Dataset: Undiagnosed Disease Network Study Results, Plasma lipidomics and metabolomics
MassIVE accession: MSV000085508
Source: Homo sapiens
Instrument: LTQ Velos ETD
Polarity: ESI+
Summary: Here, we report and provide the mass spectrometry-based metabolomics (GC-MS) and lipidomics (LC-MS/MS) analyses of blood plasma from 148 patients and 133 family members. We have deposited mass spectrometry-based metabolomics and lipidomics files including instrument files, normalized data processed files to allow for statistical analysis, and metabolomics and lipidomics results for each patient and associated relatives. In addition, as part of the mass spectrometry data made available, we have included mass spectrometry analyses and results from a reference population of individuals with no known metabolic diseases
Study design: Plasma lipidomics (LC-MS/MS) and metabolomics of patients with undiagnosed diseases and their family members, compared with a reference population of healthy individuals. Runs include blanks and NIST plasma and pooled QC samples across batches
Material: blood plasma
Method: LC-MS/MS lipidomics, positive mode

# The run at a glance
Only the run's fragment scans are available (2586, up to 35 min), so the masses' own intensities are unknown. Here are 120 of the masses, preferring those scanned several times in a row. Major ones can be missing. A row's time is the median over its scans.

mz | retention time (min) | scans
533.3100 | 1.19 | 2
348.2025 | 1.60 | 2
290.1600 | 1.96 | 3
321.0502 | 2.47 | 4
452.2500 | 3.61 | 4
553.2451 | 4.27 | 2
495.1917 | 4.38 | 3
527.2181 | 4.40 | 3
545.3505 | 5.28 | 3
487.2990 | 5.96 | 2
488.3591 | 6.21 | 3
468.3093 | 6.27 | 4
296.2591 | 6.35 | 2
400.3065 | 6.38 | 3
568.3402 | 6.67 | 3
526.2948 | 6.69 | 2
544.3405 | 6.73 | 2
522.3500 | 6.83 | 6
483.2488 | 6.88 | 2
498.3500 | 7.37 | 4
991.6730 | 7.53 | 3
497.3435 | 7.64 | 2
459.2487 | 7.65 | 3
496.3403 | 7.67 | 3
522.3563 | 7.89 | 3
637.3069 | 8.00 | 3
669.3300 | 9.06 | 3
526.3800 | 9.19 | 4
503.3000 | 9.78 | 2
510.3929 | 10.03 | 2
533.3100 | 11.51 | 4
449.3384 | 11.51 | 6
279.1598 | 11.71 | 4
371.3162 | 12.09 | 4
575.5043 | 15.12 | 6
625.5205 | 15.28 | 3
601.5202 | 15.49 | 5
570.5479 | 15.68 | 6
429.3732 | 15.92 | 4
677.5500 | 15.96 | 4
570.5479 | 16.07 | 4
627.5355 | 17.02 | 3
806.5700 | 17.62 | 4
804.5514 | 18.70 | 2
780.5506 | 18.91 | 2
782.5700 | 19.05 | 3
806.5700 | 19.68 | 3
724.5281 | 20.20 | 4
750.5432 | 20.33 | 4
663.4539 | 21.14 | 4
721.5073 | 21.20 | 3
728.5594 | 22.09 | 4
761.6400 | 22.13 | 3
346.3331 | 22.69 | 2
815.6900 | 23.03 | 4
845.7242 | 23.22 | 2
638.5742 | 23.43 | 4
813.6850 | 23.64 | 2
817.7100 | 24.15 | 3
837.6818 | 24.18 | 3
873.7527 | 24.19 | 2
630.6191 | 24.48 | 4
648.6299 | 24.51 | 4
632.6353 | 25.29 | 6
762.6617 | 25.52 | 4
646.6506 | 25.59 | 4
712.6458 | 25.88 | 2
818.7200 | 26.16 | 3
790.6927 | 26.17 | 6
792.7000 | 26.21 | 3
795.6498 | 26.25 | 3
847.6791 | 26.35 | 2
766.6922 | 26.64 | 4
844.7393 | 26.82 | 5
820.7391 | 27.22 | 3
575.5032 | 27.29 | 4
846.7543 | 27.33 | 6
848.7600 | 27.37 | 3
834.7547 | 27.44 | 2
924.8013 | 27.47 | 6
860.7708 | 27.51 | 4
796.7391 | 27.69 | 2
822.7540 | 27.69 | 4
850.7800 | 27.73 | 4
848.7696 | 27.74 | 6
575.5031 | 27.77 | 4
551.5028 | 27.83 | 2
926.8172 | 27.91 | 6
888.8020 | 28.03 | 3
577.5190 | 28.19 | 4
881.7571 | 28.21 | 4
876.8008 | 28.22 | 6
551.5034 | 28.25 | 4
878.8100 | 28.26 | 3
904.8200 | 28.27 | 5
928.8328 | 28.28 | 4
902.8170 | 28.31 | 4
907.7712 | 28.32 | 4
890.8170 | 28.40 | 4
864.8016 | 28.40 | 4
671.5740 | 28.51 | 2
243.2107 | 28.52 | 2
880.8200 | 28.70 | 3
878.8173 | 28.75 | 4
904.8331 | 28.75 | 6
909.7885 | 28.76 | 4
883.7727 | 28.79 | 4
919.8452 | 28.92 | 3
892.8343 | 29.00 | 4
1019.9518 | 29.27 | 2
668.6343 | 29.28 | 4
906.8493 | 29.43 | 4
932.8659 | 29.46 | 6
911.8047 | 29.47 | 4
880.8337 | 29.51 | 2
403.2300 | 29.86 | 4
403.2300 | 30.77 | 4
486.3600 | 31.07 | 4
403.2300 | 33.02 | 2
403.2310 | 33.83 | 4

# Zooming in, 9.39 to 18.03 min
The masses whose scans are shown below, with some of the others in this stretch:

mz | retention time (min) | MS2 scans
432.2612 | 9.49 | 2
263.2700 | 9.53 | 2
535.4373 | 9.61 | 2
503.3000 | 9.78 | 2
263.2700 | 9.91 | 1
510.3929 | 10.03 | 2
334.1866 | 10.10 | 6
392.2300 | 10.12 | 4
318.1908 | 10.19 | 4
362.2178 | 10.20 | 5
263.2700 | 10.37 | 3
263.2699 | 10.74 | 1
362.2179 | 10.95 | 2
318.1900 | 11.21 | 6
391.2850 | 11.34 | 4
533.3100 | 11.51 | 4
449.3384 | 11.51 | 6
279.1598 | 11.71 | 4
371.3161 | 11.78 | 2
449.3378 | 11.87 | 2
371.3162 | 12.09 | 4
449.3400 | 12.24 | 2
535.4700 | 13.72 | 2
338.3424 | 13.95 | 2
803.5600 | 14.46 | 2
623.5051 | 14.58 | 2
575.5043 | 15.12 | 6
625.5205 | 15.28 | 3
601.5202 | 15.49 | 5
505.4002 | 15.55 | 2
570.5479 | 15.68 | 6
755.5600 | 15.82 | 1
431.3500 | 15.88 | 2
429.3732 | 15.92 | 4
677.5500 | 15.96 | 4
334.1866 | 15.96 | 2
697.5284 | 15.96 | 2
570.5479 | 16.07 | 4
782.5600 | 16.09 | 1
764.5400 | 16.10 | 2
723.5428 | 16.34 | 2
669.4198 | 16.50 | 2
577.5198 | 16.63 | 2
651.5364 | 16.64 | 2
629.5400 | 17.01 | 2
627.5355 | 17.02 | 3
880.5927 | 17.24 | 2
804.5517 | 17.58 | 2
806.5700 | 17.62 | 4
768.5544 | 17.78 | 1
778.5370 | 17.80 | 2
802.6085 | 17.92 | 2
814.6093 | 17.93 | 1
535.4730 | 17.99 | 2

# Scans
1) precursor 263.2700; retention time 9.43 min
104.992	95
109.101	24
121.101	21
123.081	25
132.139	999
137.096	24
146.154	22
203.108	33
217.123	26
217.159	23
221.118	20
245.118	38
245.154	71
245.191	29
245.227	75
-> Tentative composition C14H35N2O2+.

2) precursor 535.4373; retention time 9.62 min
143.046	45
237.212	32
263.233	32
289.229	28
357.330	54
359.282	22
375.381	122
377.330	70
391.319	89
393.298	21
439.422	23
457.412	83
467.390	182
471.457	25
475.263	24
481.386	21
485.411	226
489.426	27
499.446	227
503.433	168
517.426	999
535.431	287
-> Precursor loses H2O to 517.426. Fragment formulas: 517.426 C33H57O4+, 467.390 C32H51O2+. Tentative composition C33H59O5+.
Structure candidates for C33H58O5 [M+H]+, most likely first: 0.10 CCCCCCCCC(O)C(CCCCCCCCCCCCCCCc1cc(O)cc(O)c1)OC(C)=O; 0.90 not listed

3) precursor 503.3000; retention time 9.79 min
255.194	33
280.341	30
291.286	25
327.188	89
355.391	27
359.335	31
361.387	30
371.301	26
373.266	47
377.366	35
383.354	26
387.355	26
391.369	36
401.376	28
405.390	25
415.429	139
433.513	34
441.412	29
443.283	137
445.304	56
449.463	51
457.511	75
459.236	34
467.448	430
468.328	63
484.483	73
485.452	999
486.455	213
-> Tentative composition C29H43O7+. A better scan would help confirm this. Much of the strong signal is not assigned to this ion.

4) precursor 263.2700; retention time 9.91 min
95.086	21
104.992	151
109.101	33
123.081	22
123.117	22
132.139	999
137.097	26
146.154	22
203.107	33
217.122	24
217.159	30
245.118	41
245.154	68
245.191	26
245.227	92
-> Tentative composition C14H35N2O2+.

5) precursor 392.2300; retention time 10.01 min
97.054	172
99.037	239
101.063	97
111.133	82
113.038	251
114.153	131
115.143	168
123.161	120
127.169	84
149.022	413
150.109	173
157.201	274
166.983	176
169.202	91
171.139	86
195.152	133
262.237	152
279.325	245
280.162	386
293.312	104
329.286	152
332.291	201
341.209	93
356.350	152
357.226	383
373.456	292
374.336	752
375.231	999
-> Small ions: 171.139 C10H19O2+, 113.038 C9H5+.

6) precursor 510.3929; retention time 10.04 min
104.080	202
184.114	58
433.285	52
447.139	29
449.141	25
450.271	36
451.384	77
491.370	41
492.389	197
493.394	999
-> Tentative composition C26H57NO6P+. A better scan would help confirm this. Much of the strong signal is not assigned to this ion.

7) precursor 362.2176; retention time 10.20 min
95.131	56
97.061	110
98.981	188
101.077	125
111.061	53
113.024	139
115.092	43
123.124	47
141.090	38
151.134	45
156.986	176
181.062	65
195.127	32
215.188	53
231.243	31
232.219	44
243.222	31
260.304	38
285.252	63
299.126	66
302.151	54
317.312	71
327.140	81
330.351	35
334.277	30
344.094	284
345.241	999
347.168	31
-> Composition C17H32NO7+; not identified further. A better scan would help confirm this. Much of the strong signal is not assigned to this ion.

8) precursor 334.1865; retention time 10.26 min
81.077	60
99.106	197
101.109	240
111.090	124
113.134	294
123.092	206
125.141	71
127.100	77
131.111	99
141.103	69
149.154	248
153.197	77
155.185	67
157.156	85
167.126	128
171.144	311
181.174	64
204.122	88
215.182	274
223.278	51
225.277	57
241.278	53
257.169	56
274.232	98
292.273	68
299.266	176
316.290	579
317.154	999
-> Small ions: 141.103 C7H13N2O+, 123.092 C7H11N2+.

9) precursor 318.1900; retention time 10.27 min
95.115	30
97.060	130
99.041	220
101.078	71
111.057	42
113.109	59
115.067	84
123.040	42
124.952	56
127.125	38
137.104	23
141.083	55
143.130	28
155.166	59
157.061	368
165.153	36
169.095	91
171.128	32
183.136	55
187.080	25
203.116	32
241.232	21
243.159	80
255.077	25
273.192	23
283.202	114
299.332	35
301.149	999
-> Composition C15H28NO6+; not identified further. A better scan would help confirm this.

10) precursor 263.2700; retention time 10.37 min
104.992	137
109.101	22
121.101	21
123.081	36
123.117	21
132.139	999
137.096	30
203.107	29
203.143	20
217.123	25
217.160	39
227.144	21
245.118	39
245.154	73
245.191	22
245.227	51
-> Tentative composition C14H35N2O2+.

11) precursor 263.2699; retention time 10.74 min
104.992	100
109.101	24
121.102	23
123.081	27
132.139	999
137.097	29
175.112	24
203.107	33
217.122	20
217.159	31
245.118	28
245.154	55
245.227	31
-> Tentative composition C14H35N2O2+.

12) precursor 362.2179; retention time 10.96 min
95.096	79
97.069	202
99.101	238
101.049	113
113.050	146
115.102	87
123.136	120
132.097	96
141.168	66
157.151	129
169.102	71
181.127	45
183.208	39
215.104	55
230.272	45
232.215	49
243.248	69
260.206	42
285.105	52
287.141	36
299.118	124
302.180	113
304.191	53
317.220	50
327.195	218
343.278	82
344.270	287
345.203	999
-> Composition C17H32NO7+; not identified further. A better scan would help confirm this. Much of the strong signal is not assigned to this ion.

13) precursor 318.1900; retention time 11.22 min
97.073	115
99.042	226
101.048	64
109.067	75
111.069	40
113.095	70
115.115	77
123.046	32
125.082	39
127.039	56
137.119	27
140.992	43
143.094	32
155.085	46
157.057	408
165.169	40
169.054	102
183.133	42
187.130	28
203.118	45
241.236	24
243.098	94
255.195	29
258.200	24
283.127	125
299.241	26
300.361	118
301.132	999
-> Composition C15H28NO6+; not identified further. A better scan would help confirm this. Much of the strong signal is not assigned to this ion.

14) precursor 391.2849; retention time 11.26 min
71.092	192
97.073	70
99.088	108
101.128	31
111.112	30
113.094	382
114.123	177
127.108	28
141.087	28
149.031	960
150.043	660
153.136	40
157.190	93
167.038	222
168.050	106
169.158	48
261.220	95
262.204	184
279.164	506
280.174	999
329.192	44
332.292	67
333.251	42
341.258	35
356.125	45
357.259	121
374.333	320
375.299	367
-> Tentative composition C24H39O4+. Much of the strong signal is not assigned to this ion.

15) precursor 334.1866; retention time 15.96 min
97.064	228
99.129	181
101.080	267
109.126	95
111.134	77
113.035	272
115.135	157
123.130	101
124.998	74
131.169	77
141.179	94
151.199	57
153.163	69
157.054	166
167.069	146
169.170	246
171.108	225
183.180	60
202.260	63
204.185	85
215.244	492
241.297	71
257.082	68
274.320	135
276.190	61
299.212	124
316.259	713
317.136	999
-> Small ions: 169.170 C10H21N2+, 113.035 C4H5N2O2+.

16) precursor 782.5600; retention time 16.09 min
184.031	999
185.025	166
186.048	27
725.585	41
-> Tentative composition C44H79NO8P+. What was isolated is the M+2 isotope of that ion.

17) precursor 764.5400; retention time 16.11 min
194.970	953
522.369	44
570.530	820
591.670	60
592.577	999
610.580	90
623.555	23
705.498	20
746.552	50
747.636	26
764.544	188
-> Tentative composition C40H79NO10P+. A better scan would help confirm this.

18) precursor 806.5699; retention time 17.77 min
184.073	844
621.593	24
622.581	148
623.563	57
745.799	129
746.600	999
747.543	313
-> Assigned product ions: 622.581 C39H76NO4+, 184.073 C5H15NO4P+. PC 38:6, C46H80NO8P, [M+H]+; phosphatidylcholine by its class-specific fragments.

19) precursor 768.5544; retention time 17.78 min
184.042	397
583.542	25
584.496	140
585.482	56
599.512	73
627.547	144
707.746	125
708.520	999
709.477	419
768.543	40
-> Tentative composition C43H79NO8P+. A better scan would help confirm this. Much of the strong signal is not assigned to this ion.

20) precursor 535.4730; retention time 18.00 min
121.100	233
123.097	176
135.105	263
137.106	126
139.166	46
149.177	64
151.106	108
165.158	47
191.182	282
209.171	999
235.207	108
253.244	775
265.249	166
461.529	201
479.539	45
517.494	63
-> Tentative composition C34H63O4+. A better scan would help confirm this.

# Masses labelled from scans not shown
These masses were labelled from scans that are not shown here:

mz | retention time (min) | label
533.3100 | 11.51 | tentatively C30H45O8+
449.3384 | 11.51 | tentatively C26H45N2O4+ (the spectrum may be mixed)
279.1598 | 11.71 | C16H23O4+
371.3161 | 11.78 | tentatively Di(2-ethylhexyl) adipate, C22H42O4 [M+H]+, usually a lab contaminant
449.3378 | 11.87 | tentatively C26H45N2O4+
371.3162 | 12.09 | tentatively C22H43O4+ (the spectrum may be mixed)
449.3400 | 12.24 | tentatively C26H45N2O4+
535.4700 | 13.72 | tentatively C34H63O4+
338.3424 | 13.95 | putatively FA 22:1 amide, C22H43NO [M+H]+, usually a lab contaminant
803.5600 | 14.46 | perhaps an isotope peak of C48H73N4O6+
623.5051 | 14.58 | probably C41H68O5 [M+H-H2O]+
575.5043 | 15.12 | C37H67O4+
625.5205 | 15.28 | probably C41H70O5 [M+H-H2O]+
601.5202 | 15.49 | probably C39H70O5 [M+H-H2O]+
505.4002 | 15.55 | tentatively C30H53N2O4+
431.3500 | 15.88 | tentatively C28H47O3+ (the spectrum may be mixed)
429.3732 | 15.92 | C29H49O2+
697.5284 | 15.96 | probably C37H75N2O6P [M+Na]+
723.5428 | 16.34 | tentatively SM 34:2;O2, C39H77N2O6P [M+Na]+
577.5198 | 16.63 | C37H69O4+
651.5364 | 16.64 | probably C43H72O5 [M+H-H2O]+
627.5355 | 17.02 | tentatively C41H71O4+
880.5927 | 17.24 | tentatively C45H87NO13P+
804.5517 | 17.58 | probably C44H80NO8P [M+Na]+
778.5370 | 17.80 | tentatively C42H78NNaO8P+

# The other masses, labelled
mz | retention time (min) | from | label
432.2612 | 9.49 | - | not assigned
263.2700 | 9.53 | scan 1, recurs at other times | tentatively C14H35N2O2+ (perhaps background, or a peak's tail)
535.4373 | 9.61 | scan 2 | tentatively C33H59O5+
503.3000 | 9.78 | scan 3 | tentatively C29H43O7+ (the spectrum may be mixed)
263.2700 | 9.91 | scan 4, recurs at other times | tentatively C14H35N2O2+ (perhaps background, or a peak's tail)
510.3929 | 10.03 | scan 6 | tentatively C26H57NO6P+ (the spectrum may be mixed)
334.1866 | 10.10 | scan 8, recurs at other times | not assigned (perhaps background, or a peak's tail)
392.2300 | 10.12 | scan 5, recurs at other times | not assigned (perhaps background, or a peak's tail)
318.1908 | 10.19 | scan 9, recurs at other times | probably C15H28NO6+ (perhaps background, or a peak's tail)
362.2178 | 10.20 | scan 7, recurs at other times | probably C17H32NO7+ (the spectrum may be mixed) (perhaps background, or a peak's tail)
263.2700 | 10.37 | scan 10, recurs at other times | tentatively C14H35N2O2+ (perhaps background, or a peak's tail)
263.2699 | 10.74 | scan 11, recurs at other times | tentatively C14H35N2O2+ (perhaps background, or a peak's tail)
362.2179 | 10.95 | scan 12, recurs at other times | probably C17H32NO7+ (the spectrum may be mixed) (perhaps background, or a peak's tail)
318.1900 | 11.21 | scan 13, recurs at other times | probably C15H28NO6+ (the spectrum may be mixed) (perhaps background, or a peak's tail)
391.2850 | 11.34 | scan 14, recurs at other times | tentatively C24H39O4+ (the spectrum may be mixed) (perhaps background, or a peak's tail)
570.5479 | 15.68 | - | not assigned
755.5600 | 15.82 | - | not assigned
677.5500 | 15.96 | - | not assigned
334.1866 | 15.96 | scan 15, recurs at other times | not assigned (perhaps background, or a peak's tail)
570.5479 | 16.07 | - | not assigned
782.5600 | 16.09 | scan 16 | perhaps an isotope peak of C44H79NO8P+
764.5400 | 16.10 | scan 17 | tentatively C40H79NO10P+
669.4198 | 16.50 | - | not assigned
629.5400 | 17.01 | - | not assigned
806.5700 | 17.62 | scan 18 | PC 38:6, C46H80NO8P [M+H]+
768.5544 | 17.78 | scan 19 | tentatively C43H79NO8P+ (the spectrum may be mixed)
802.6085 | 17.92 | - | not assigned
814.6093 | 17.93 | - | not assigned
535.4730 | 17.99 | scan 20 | tentatively C34H63O4+